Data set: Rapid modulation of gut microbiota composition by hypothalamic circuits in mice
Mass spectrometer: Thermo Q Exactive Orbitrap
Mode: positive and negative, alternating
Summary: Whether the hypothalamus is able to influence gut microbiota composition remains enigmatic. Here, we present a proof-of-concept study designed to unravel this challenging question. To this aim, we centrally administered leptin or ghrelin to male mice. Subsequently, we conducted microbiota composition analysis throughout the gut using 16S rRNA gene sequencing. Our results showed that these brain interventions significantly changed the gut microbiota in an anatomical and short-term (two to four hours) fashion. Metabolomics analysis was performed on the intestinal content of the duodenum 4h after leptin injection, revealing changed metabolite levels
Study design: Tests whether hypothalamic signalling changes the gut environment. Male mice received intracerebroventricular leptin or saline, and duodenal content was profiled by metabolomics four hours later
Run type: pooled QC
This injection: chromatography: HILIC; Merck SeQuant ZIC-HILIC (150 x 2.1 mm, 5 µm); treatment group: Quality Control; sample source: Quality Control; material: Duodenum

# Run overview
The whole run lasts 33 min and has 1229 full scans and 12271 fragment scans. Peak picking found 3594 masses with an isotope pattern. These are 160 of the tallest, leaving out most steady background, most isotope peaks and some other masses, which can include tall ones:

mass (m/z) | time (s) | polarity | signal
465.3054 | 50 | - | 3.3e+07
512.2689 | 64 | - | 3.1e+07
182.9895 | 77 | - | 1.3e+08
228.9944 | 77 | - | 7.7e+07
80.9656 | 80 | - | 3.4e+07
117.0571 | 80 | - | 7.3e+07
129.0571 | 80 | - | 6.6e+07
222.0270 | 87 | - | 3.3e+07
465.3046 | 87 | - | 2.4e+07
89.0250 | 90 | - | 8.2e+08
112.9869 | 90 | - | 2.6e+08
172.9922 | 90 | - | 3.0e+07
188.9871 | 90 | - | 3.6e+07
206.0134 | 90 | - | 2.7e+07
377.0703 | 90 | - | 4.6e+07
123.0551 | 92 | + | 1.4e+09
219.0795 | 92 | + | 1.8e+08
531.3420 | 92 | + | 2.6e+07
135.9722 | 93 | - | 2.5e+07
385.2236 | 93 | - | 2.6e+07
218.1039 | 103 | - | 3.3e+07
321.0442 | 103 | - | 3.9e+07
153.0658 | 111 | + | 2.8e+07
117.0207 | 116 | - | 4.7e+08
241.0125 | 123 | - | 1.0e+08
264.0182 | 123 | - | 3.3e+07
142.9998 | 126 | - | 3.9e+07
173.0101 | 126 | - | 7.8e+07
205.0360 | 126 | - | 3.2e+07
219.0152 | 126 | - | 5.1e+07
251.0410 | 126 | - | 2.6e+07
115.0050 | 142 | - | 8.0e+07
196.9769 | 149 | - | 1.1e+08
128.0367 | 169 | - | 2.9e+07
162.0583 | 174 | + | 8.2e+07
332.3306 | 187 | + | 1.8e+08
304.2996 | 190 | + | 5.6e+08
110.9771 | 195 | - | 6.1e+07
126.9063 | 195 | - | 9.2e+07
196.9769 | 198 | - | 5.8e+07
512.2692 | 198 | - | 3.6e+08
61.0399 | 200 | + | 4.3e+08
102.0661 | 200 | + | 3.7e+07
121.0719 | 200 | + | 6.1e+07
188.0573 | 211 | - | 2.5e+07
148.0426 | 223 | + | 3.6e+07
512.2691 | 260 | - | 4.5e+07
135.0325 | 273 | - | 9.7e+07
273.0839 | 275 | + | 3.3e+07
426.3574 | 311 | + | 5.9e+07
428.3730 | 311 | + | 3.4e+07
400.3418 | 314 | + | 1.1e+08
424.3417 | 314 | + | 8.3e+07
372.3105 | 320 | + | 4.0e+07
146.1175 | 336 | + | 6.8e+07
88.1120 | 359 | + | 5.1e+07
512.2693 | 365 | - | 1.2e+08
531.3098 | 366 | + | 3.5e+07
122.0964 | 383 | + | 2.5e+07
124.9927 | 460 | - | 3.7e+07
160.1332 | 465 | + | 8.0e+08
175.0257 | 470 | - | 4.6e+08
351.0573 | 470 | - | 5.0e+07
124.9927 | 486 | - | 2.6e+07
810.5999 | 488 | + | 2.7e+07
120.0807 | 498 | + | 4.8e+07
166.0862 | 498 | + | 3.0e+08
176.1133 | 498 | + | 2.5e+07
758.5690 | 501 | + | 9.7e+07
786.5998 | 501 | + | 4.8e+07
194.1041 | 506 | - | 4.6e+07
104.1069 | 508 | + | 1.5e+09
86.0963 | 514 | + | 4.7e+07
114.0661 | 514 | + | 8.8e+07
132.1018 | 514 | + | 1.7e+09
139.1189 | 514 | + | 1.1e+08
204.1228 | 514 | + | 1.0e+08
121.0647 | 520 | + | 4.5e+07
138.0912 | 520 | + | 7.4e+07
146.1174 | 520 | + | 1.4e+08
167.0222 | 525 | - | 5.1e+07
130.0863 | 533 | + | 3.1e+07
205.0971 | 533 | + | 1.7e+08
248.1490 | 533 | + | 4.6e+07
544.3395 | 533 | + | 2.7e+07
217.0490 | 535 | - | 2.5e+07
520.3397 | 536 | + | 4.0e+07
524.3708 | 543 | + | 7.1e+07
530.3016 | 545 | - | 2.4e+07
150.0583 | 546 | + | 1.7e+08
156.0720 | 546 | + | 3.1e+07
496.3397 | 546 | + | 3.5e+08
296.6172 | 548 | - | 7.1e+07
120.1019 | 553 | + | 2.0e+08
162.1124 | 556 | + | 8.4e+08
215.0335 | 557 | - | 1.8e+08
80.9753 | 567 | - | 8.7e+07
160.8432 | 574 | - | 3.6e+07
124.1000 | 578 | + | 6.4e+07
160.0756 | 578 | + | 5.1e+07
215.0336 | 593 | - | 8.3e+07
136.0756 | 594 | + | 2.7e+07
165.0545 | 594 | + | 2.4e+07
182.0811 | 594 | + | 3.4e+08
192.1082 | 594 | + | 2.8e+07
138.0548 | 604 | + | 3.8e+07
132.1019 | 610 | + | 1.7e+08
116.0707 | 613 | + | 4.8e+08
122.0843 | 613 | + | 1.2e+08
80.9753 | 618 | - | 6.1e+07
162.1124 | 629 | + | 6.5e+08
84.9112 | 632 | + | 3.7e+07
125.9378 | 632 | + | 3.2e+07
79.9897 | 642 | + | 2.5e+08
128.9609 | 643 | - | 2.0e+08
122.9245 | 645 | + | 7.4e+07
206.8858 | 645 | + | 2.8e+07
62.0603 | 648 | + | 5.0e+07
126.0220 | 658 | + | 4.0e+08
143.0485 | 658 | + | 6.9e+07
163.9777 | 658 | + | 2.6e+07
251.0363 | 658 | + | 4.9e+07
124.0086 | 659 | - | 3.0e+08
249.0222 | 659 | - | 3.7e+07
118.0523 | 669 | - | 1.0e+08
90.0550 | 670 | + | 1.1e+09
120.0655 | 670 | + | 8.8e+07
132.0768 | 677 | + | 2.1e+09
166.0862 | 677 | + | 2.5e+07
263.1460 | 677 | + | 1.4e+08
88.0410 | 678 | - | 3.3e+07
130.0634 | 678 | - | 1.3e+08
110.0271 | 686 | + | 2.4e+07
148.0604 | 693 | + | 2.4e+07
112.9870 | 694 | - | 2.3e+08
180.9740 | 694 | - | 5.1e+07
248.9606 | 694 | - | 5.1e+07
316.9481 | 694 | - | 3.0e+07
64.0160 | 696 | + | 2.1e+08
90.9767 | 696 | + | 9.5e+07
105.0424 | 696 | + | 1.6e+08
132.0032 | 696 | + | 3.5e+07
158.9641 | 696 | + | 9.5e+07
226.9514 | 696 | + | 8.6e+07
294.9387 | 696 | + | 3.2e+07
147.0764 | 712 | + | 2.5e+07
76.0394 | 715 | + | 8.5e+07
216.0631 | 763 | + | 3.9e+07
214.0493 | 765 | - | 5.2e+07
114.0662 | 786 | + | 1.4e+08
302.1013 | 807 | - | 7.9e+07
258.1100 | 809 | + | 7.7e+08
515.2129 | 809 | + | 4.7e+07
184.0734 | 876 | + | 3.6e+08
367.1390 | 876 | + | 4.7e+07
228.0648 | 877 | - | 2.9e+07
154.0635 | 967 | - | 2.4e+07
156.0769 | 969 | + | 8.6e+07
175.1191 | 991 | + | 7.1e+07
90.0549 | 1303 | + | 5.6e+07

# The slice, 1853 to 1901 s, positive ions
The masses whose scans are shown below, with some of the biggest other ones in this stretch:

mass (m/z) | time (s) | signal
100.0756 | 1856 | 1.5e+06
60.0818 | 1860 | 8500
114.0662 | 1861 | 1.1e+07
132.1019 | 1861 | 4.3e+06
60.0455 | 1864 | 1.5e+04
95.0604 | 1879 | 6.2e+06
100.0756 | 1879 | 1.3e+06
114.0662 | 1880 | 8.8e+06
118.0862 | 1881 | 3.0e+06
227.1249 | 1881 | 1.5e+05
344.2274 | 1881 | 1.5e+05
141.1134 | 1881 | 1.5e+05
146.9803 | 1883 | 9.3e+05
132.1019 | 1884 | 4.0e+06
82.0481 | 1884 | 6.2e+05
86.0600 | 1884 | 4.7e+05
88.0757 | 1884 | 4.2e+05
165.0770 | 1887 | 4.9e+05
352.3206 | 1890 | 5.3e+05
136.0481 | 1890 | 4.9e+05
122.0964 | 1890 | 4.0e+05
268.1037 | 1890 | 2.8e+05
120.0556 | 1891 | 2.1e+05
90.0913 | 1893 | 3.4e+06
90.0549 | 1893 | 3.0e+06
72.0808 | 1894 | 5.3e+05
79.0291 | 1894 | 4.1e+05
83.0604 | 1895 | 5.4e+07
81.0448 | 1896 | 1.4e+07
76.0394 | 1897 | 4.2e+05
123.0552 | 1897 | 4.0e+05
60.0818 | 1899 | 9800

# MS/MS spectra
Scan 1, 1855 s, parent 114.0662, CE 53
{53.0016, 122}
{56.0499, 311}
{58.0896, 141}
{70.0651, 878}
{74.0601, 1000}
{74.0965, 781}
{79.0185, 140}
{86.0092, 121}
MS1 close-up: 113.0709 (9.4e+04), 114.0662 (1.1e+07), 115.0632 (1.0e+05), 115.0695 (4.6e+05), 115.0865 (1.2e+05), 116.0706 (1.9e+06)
Composition C4H8N3O+; not identified further. A better scan would help confirm this.

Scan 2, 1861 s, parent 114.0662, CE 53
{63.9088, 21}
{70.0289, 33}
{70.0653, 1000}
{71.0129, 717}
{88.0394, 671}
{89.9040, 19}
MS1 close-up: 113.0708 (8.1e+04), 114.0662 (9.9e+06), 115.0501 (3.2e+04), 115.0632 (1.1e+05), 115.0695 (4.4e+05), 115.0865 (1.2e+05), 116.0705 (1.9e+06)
C4H8N3O+; most likely C4H7N3O as [M+H]+. No structure assigned.

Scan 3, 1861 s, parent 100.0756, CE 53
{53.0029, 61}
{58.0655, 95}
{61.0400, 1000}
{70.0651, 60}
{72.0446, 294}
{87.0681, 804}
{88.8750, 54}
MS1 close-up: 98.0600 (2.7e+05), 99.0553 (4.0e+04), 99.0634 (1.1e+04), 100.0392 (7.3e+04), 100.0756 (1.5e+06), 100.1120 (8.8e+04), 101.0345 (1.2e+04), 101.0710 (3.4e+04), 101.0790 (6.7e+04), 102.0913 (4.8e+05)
Composition C5H10NO+; not identified further.
Annotated peaks:
- 72.0446 C3H6NO+ (loss of C2H4)
- 70.0651 C4H8N+ (loss of CH2O)
- 58.0655 C3H8N+ (loss of C2H2O)
- 53.0029 C3HO+

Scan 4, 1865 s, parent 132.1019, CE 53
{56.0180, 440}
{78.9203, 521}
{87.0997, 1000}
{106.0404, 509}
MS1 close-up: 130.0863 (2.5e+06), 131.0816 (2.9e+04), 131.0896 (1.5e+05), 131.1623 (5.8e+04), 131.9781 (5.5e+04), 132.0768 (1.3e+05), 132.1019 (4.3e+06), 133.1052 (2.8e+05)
Composition C6H14NO2+; not identified further. Some main peaks are unassigned, so the spectrum may be mixed.

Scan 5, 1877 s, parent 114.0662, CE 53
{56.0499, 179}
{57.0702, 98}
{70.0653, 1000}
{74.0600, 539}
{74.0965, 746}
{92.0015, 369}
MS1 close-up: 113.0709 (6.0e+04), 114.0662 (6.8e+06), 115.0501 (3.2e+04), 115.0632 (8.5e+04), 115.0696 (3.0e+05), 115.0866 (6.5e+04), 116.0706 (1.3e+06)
Composition C4H8N3O+; not identified further.

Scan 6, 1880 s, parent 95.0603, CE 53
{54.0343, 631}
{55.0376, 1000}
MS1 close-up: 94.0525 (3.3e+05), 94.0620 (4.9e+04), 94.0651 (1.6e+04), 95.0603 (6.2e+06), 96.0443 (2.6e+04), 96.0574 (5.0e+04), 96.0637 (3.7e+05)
Composition C5H7N2+; not identified further. Some main peaks are unassigned, so the spectrum may be mixed.

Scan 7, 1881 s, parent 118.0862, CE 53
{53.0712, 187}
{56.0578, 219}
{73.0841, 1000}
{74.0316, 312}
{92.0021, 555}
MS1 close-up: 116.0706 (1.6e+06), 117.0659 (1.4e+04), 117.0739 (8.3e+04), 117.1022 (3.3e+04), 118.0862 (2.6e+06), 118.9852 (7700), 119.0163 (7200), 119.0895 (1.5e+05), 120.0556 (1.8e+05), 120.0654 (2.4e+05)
Best ion formula, uncertain: C5H12NO2+. Some main peaks are unassigned, so the spectrum may be mixed.

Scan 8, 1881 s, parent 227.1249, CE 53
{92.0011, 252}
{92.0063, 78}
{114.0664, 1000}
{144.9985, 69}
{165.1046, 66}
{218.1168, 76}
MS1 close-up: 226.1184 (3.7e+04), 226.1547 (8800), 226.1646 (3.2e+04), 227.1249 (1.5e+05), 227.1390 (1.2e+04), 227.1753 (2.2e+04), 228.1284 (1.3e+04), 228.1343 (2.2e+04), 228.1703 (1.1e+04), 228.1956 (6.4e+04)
Best ion formula, uncertain: C8H15N6O2+.
Annotated peaks:
- 114.0664 C4H8N3O+
- 92.0011 C4N2O+•

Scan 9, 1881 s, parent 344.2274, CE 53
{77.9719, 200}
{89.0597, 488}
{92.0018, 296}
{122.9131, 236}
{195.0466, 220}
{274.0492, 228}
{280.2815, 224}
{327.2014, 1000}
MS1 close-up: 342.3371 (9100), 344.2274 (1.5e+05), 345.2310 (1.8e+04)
Likely heptaethylene glycol, OCCOCCOCCOCCOCCOCCOCCO (C14H30O8, [M+NH4]+). A better scan would help confirm this.
Annotated peaks:
- 327.2014 C14H31O8+ (loss of NH3)
- 89.0597 C4H9O2+ from *CCOCCO
Ranked candidates for C14H30O8 [M+NH4]+:
- heptaethylene glycol, OCCOCCOCCOCCOCCOCCOCCO 0.87
- something else 0.13

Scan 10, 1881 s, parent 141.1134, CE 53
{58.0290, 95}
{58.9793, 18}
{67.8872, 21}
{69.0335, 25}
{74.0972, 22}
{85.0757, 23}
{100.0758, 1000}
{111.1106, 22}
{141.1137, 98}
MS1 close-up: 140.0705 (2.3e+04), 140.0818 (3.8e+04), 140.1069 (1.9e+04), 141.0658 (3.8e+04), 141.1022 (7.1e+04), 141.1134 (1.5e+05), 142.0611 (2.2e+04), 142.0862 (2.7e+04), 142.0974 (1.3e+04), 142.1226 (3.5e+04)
Best ion formula, uncertain: C6H13N4+. A better scan would help confirm this.

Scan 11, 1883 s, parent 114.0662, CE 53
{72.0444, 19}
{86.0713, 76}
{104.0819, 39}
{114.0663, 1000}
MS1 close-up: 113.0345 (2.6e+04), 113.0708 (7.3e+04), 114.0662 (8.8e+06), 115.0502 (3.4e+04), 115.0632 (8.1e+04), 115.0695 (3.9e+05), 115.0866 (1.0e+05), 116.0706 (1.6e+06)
Likely Creatinine, CN1CC(=O)NC1=N or a close isomer (C4H7N3O, [M+H]+).
Annotated peaks:
- 114.0663 C4H8N3O+ precursor
- 86.0713 C3H8N3+ (loss of CO)
- 72.0444 C3H6NO+ (loss of CH2N2)
Ranked candidates:
- Creatinine, CN1CC(=O)NC1=N as [M+H]+ 0.36
- Creatine, CN(CC(=O)O)C(=N)N as [M+H-H2O]+ 0.05
- something else 0.59

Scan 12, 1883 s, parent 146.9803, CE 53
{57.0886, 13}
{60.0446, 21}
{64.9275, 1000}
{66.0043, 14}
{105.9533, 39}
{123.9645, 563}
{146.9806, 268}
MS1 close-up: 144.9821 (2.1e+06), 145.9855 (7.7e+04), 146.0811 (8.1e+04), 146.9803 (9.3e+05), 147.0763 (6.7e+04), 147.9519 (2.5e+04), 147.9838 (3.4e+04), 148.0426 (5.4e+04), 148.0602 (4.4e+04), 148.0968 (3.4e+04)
Likely inorganic or metal-containing ion.

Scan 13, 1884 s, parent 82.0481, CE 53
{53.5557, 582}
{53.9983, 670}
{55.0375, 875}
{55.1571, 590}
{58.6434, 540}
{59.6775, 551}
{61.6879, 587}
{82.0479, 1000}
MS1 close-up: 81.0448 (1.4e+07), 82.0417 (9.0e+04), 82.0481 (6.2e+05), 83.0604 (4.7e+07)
Composition C4H5N2+; not identified further. What was isolated is the M+1 isotope of that ion.

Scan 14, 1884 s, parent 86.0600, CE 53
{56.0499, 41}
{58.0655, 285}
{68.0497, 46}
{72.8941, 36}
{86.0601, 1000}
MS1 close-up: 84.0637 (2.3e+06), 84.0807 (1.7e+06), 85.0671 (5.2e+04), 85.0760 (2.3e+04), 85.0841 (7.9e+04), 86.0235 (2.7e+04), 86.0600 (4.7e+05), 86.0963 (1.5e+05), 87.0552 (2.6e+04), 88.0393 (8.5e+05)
C4H8NO+; most likely C4H7NO as [M+H]+. No structure assigned.
Annotated peaks:
- 86.0601 C4H8NO+ precursor
- 68.0497 C4H6N+ (loss of H2O)
- 58.0655 C3H8N+ (loss of CO)
- 56.0499 C3H6N+ (loss of CH2O)

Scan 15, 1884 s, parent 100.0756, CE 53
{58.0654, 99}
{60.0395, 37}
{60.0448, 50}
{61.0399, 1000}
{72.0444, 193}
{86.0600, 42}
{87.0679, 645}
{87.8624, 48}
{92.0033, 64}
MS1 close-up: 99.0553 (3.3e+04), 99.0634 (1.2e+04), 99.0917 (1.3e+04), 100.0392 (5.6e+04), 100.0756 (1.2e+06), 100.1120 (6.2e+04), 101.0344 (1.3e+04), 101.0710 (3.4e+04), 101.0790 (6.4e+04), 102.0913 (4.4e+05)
Composition C5H10NO+; not identified further. Some main peaks are unassigned, so the spectrum may be mixed.

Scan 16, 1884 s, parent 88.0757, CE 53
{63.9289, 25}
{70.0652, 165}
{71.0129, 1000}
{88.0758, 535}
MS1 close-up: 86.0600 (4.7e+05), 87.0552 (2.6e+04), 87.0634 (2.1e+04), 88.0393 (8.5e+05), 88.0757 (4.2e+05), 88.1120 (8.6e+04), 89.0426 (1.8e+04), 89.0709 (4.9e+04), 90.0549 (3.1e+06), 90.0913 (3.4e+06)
C4H10NO+; most likely C4H9NO as [M+H]+. No structure assigned. Some main peaks are unassigned, so the spectrum may be mixed. The spectrum may be mixed.

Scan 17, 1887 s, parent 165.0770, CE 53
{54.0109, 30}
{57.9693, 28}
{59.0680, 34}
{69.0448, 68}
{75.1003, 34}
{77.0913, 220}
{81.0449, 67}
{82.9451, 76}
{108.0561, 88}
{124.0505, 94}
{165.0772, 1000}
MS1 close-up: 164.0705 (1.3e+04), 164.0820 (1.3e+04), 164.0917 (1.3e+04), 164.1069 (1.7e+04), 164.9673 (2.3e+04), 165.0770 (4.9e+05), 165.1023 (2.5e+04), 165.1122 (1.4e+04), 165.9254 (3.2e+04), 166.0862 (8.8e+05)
Best ion formula, uncertain: C7H9N4O+.

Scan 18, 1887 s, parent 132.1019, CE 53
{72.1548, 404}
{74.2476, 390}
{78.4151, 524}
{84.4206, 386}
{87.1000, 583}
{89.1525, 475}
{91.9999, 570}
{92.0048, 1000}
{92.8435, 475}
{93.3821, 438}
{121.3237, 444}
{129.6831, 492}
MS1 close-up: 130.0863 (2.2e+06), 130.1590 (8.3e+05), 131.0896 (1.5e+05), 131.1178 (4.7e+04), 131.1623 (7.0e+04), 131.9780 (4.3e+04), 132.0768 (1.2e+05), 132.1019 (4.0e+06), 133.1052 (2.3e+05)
Composition C6H14NO2+; not identified further. Some main peaks are unassigned, so the spectrum may be mixed.

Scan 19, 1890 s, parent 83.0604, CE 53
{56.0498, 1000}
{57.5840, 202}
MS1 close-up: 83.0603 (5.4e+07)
C4H7N2+; most likely C4H6N2 as [M+H]+. No structure assigned. A better scan would help confirm this.
Annotated peaks:
- 56.0498 C3H6N+ (loss of HCN)
Ranked candidates for C4H6N2 [M+H]+:
- Fomepizole, Cc1cn[nH]c1 0.24
- 4-methylimidazole, Cc1cnc[nH]1 0.04
- something else 0.72

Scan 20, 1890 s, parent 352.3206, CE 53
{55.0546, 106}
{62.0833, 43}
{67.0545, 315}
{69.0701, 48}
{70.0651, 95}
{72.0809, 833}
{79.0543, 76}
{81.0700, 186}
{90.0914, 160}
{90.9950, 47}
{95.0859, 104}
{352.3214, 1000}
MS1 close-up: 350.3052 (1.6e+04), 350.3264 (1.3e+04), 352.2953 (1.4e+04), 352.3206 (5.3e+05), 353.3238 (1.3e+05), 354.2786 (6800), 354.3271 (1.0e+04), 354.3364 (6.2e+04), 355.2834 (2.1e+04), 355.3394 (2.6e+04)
Tentatively 2-(dimethylamino)ethyl (9Z,12Z)-octadeca-9,12-dienoate, CCCCCC=CCC=CCCCCCCCC(=O)OCCN(C)C or a related isomer (C22H41NO2, [M+H]+). Likely class: Fatty Acyls.
Annotated peaks:
- 352.3214 C22H42NO2+ precursor
- 95.0859 C7H11+
- 90.0914 C4H12NO+
- 81.0700 C6H9+
- 79.0543 C6H7+
- 72.0809 C4H10N+
- 70.0651 C4H8N+
- 69.0701 C5H9+
- 67.0545 C5H7+
- 55.0546 C4H7+

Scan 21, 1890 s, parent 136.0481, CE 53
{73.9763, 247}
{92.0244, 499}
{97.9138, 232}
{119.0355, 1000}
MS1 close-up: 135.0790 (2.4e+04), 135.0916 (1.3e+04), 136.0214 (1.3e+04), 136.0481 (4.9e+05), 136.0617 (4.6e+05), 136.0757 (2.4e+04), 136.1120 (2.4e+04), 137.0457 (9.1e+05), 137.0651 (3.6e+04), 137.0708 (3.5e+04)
Composition C4H7N3NaO+; not identified further. Another ion of the same compound would help confirm this. The spectrum may be mixed.

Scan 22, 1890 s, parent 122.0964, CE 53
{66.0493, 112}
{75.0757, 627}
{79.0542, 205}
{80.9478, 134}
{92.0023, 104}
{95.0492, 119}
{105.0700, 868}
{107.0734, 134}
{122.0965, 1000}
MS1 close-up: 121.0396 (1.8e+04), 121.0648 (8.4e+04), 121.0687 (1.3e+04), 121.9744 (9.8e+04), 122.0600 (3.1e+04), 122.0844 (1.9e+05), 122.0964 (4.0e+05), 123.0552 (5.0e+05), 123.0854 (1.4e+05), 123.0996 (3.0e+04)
Composition C8H12N+; not identified further.

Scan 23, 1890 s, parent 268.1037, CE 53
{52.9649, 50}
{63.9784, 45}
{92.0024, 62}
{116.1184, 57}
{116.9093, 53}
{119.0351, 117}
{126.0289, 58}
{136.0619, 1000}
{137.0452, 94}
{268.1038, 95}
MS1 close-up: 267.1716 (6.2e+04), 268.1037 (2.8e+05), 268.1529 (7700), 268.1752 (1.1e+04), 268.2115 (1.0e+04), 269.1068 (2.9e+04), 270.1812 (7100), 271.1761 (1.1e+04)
Likely Adenosine, Nc1ncnc2c1ncn2C1OC(CO)C(O)C1O (C10H13N5O4, [M+H]+). Likely class: Purine nucleosides.
Annotated peaks:
- 268.1038 C10H14N5O4+ precursor
- 137.0452 C5H5N4O+
- 136.0619 C5H6N5+ protonated adenine
- 119.0351 C5H3N4+
Ranked candidates for C10H13N5O4 [M+H]+:
- Adenosine, Nc1ncnc2c1ncn2C1OC(CO)C(O)C1O 0.83
- something else 0.17

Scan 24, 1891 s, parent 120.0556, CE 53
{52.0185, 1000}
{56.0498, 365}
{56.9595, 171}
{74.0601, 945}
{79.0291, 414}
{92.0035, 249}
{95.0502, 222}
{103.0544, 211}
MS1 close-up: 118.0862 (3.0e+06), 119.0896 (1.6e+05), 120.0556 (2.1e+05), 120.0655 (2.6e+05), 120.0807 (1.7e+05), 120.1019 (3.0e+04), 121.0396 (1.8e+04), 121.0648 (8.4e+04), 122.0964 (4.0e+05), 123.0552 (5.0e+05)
Composition C6H6N3+; not identified further. A better scan would help confirm this. The spectrum may be mixed.

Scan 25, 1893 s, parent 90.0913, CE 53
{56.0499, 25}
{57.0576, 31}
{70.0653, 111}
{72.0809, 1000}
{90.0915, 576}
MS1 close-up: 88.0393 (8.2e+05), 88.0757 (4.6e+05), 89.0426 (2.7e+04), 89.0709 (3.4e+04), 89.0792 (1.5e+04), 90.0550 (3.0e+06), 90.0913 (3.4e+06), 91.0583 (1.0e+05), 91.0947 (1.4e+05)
Likely Dimethylethanolamine, CN(C)CCO (C4H11NO, [M+H]+). Likely class: Organonitrogen compounds.
Annotated peaks:
- 90.0915 C4H12NO+ precursor
- 72.0809 C4H10N+ (loss of H2O)
Ranked candidates for C4H11NO [M+H]+:
- Dimethylethanolamine, CN(C)CCO 0.77
- something else 0.23

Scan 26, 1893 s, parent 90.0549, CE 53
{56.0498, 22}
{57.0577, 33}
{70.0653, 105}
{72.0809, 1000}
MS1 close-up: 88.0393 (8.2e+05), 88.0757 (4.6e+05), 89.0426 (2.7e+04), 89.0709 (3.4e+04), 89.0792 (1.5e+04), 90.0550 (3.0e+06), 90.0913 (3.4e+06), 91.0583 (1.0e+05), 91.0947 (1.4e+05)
Composition C3H8NO2+; not identified further. Some main peaks are unassigned, so the spectrum may be mixed. The spectrum may be mixed.

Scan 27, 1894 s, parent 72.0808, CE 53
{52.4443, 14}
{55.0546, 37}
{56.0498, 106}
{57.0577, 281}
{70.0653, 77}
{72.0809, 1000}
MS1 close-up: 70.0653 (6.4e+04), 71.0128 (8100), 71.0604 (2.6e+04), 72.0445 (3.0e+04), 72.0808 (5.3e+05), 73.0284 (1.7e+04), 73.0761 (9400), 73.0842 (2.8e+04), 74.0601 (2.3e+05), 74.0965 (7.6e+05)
Composition C4H10N+; not identified further.
Annotated peaks:
- 72.0809 C4H10N+ precursor
- 56.0498 C3H6N+ (loss of CH4)
- 55.0546 C4H7+ (loss of NH3)

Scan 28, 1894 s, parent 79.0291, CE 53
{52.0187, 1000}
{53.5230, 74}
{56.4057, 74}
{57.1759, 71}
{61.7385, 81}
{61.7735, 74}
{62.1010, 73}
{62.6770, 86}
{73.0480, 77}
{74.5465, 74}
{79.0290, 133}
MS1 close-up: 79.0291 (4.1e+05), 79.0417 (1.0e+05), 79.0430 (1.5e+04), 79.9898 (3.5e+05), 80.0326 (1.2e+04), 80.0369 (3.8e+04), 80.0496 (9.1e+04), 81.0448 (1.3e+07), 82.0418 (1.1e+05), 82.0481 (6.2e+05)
C4H3N2+; most likely C4H2N2 as [M+H]+. No structure assigned. A better scan would help confirm this.
Annotated peaks:
- 79.0290 C4H3N2+ precursor
- 52.0187 C3H2N+ (loss of HCN)
Ranked candidates for C4H2N2 [M+H]+:
- fumaronitrile, N#CC=CC#N 0.10
- something else 0.90

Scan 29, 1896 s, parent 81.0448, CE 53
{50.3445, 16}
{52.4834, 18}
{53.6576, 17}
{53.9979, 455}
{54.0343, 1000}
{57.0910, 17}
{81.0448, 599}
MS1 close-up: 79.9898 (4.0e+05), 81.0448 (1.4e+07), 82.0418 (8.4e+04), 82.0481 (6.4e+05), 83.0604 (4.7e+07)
C4H5N2+; most likely C4H4N2 as [M+H]+. No structure assigned.
Annotated peaks:
- 81.0448 C4H5N2+ precursor
- 54.0343 C3H4N+ (loss of HCN)
Ranked candidates for C4H4N2 [M+H]+:
- Pyrimidine, c1cncnc1 0.29
- Pyridazine, c1ccnnc1 0.07
- Pyrazine, c1cnccn1 0.07
- something else 0.57

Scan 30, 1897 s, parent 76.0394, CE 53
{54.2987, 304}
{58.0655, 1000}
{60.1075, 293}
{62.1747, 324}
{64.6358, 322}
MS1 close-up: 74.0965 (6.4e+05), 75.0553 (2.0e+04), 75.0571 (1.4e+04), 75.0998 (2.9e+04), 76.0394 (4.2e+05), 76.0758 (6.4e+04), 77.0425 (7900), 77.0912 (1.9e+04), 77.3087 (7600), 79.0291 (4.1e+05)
Composition C2H6NO2+; not identified further. A better scan would help confirm this. Some main peaks are unassigned, so the spectrum may be mixed.

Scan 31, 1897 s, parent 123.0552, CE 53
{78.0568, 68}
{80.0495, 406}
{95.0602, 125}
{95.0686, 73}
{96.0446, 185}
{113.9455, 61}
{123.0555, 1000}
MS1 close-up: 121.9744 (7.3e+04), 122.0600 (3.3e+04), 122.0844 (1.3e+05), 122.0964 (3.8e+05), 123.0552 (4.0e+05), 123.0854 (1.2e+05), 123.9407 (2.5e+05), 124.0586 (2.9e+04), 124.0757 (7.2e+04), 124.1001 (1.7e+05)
[M+H]+ of C6H6N2O; best candidate, uncertain: Nicotinamide, NC(=O)c1cccnc1. Likely class: Pyridines and derivatives.
Annotated peaks:
- 123.0555 C6H7N2O+ precursor
- 96.0446 C5H6NO+ (loss of HCN)
- 95.0602 C5H7N2+ (loss of CO)
- 80.0495 C5H6N+ (loss of HNCO)
Ranked candidates for C6H6N2O [M+H]+:
- Nicotinamide, NC(=O)c1cccnc1 0.68
- Isonicotinamide, NC(=O)c1ccncc1 0.04
- something else 0.28

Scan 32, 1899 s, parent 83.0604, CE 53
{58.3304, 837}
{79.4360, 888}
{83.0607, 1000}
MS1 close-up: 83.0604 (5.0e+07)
Composition C4H7N2+; not identified further. A better scan would help confirm this. Some main peaks are unassigned, so the spectrum may be mixed.

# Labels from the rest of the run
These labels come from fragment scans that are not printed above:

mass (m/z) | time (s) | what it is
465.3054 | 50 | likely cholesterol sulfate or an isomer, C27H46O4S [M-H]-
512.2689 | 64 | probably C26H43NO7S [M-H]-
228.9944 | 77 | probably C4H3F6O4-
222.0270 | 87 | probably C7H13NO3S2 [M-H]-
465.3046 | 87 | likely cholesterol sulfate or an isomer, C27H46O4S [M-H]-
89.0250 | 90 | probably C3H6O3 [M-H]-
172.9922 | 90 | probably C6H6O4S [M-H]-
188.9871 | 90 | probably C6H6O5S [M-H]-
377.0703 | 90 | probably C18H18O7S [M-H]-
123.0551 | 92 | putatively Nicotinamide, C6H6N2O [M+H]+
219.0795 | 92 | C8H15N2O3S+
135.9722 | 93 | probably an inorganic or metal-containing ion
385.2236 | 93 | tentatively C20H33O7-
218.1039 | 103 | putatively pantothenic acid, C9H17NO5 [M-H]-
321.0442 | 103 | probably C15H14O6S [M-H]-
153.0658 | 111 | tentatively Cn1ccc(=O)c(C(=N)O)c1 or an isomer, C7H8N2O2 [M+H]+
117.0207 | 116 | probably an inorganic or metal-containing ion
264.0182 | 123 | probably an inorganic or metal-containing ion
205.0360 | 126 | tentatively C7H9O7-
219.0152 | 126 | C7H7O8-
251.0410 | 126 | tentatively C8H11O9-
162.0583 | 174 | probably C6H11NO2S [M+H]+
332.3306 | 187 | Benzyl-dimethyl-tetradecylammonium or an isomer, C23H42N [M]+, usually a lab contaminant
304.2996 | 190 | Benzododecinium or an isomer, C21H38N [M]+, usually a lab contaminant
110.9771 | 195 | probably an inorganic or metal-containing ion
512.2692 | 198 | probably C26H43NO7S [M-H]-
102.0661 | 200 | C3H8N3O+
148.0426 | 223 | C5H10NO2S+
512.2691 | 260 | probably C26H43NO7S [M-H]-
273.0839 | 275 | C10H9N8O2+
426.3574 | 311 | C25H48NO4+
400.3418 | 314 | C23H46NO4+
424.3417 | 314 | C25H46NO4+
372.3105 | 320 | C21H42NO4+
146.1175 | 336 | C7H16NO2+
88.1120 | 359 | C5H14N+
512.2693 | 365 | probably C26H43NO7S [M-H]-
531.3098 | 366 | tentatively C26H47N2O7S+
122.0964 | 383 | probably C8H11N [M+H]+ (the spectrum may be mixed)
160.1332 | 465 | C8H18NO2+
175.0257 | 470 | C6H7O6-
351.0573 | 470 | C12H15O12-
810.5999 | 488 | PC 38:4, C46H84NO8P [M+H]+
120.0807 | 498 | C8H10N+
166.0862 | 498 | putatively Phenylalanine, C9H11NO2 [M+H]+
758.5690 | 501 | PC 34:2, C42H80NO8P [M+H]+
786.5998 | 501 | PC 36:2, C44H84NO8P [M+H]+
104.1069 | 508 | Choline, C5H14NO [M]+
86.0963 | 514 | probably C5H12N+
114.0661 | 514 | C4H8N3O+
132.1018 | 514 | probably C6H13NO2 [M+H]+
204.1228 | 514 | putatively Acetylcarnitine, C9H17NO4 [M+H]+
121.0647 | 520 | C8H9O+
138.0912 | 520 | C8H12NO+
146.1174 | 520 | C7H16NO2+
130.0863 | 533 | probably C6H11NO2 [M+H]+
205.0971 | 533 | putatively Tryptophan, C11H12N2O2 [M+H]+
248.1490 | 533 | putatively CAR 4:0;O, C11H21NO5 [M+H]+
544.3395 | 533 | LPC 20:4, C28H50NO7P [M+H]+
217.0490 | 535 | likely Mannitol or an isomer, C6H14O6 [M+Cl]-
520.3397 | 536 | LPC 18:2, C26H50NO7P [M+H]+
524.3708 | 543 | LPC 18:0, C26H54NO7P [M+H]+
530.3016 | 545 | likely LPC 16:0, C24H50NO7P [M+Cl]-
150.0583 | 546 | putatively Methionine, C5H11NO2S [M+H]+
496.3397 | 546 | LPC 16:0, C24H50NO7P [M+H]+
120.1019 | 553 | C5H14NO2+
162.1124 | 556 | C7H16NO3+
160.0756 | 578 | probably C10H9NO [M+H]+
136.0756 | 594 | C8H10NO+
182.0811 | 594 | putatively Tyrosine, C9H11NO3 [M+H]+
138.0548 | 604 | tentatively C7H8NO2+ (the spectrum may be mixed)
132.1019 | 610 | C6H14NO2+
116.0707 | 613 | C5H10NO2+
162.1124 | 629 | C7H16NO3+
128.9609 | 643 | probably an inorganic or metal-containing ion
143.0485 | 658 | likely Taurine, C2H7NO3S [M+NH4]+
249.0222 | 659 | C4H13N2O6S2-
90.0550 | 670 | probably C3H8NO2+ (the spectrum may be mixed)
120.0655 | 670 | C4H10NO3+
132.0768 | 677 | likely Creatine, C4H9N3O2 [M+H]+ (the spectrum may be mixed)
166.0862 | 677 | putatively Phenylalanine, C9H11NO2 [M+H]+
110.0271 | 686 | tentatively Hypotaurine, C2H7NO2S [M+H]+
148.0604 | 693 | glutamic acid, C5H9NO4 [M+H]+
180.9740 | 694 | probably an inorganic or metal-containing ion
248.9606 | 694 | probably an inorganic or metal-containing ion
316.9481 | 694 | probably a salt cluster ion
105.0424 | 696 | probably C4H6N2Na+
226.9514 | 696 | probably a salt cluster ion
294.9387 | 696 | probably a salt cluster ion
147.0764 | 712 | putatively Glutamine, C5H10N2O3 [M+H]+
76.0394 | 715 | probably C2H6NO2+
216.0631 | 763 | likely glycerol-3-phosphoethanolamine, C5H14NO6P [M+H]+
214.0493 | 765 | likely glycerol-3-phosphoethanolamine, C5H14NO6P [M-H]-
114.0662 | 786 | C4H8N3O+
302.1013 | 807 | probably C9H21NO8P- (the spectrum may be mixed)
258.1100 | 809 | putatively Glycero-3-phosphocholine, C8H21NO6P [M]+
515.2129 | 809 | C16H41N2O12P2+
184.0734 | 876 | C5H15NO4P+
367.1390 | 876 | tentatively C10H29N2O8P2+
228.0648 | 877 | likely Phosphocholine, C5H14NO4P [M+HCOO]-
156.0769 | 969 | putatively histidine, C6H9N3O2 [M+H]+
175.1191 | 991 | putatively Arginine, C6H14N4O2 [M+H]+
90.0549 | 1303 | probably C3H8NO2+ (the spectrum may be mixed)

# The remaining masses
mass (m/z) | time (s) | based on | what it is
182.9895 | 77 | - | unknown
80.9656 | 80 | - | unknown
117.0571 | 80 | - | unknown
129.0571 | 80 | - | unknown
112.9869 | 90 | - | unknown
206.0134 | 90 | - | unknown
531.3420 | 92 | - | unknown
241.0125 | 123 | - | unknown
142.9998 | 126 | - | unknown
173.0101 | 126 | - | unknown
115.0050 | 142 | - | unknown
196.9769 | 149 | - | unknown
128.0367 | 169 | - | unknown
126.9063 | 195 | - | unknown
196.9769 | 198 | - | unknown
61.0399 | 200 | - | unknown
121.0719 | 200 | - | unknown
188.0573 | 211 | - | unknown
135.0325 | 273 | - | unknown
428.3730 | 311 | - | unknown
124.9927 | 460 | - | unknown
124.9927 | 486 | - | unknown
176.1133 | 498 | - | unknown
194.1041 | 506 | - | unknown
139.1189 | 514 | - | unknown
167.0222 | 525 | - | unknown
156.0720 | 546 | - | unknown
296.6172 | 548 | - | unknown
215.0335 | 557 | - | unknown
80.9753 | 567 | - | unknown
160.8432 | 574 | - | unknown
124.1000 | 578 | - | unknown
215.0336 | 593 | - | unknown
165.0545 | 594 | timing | probably [M+H-NH3]+ of the molecule that gives 182.0811 (putatively Tyrosine)
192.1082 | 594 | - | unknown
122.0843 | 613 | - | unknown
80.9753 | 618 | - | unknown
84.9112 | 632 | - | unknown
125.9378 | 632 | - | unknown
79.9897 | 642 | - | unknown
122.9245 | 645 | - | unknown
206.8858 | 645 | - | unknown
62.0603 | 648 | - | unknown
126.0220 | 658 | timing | probably [M+H]+ of the molecule that gives 143.0485 (likely Taurine)
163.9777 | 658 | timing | probably [M+K]+ of the molecule that gives 143.0485 (likely Taurine)
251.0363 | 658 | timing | probably [2M+H]+ of the molecule that gives 143.0485 (likely Taurine)
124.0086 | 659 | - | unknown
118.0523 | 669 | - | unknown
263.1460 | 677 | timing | probably [2M+H]+ of the molecule that gives 132.0768 (likely Creatine)
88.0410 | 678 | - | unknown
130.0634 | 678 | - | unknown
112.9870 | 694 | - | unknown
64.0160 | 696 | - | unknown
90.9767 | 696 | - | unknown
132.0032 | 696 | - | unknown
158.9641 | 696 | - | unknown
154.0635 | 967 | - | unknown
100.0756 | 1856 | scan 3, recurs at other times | C5H10NO+ (perhaps background, or a peak's tail)
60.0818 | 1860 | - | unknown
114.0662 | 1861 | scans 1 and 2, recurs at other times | probably C4H7N3O [M+H]+ (perhaps background, or a peak's tail)
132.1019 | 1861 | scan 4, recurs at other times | probably C6H14NO2+ (the spectrum may be mixed) (perhaps background, or a peak's tail)
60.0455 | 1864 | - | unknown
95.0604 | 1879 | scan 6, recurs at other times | probably C5H7N2+ (the spectrum may be mixed) (perhaps background, or a peak's tail)
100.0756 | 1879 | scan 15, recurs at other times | probably C5H10NO+ (the spectrum may be mixed) (perhaps background, or a peak's tail)
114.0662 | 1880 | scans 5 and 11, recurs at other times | likely Creatinine or an isomer, C4H7N3O [M+H]+ (perhaps background, or a peak's tail)
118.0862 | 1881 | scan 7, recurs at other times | tentatively C5H12NO2+ (the spectrum may be mixed) (perhaps background, or a peak's tail)
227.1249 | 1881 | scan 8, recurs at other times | tentatively C8H15N6O2+ (perhaps background, or a peak's tail)
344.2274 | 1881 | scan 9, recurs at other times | likely heptaethylene glycol, C14H30O8 [M+NH4]+, usually a lab contaminant (perhaps background, or a peak's tail)
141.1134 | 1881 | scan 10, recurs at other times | tentatively C6H13N4+ (perhaps background, or a peak's tail)
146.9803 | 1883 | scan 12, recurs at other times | probably an inorganic or metal-containing ion (perhaps background, or a peak's tail)
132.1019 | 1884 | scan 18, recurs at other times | probably C6H14NO2+ (the spectrum may be mixed) (perhaps background, or a peak's tail)
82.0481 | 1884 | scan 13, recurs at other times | perhaps an isotope peak of C4H5N2+ (perhaps background, or a peak's tail)
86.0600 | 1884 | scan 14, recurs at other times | probably C4H7NO [M+H]+ (perhaps background, or a peak's tail)
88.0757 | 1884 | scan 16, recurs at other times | probably C4H9NO [M+H]+ (the spectrum may be mixed) (perhaps background, or a peak's tail)
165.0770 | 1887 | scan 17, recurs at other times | tentatively C7H9N4O+ (perhaps background, or a peak's tail)
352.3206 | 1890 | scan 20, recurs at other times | tentatively 2-(dimethylamino)ethyl (9Z,12Z)-octadeca-9,12-dienoate or an isomer, C22H41NO2 [M+H]+ (perhaps background, or a peak's tail)
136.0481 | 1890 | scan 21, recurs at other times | probably C4H7N3NaO+ (the spectrum may be mixed) (perhaps background, or a peak's tail)
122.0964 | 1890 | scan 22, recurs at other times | probably C8H12N+ (perhaps background, or a peak's tail)
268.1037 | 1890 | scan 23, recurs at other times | likely Adenosine, C10H13N5O4 [M+H]+ (perhaps background, or a peak's tail)
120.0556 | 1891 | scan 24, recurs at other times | probably C6H6N3+ (the spectrum may be mixed) (perhaps background, or a peak's tail)
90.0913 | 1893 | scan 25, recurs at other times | likely Dimethylethanolamine, C4H11NO [M+H]+ (perhaps background, or a peak's tail)
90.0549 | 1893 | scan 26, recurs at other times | probably C3H8NO2+ (the spectrum may be mixed) (perhaps background, or a peak's tail)
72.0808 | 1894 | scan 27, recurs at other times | C4H10N+ (perhaps background, or a peak's tail)
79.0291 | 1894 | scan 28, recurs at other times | probably C4H2N2 [M+H]+ (perhaps background, or a peak's tail)
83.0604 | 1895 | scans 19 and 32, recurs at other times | probably C4H6N2 [M+H]+ (perhaps background, or a peak's tail)
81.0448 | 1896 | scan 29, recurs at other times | probably C4H4N2 [M+H]+ (perhaps background, or a peak's tail)
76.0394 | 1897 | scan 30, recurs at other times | probably C2H6NO2+ (the spectrum may be mixed) (perhaps background, or a peak's tail)
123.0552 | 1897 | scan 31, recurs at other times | tentatively Nicotinamide, C6H6N2O [M+H]+ (perhaps background, or a peak's tail)
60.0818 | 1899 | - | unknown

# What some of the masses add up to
- At 594 s, 2 masses probably come from one molecule, putatively Tyrosine (C9H11NO3): 182.0811 [M+H]+ and 165.0545 [M+H-NH3]+.
- At 658 s, 4 masses probably come from one molecule, likely Taurine (C2H7NO3S): 143.0485 [M+NH4]+, 126.0220 [M+H]+, 163.9777 [M+K]+ and 251.0363 [2M+H]+.
- At 677 s, 2 masses probably come from one molecule, likely Creatine (C4H9N3O2): 132.0768 [M+H]+ and 263.1460 [2M+H]+.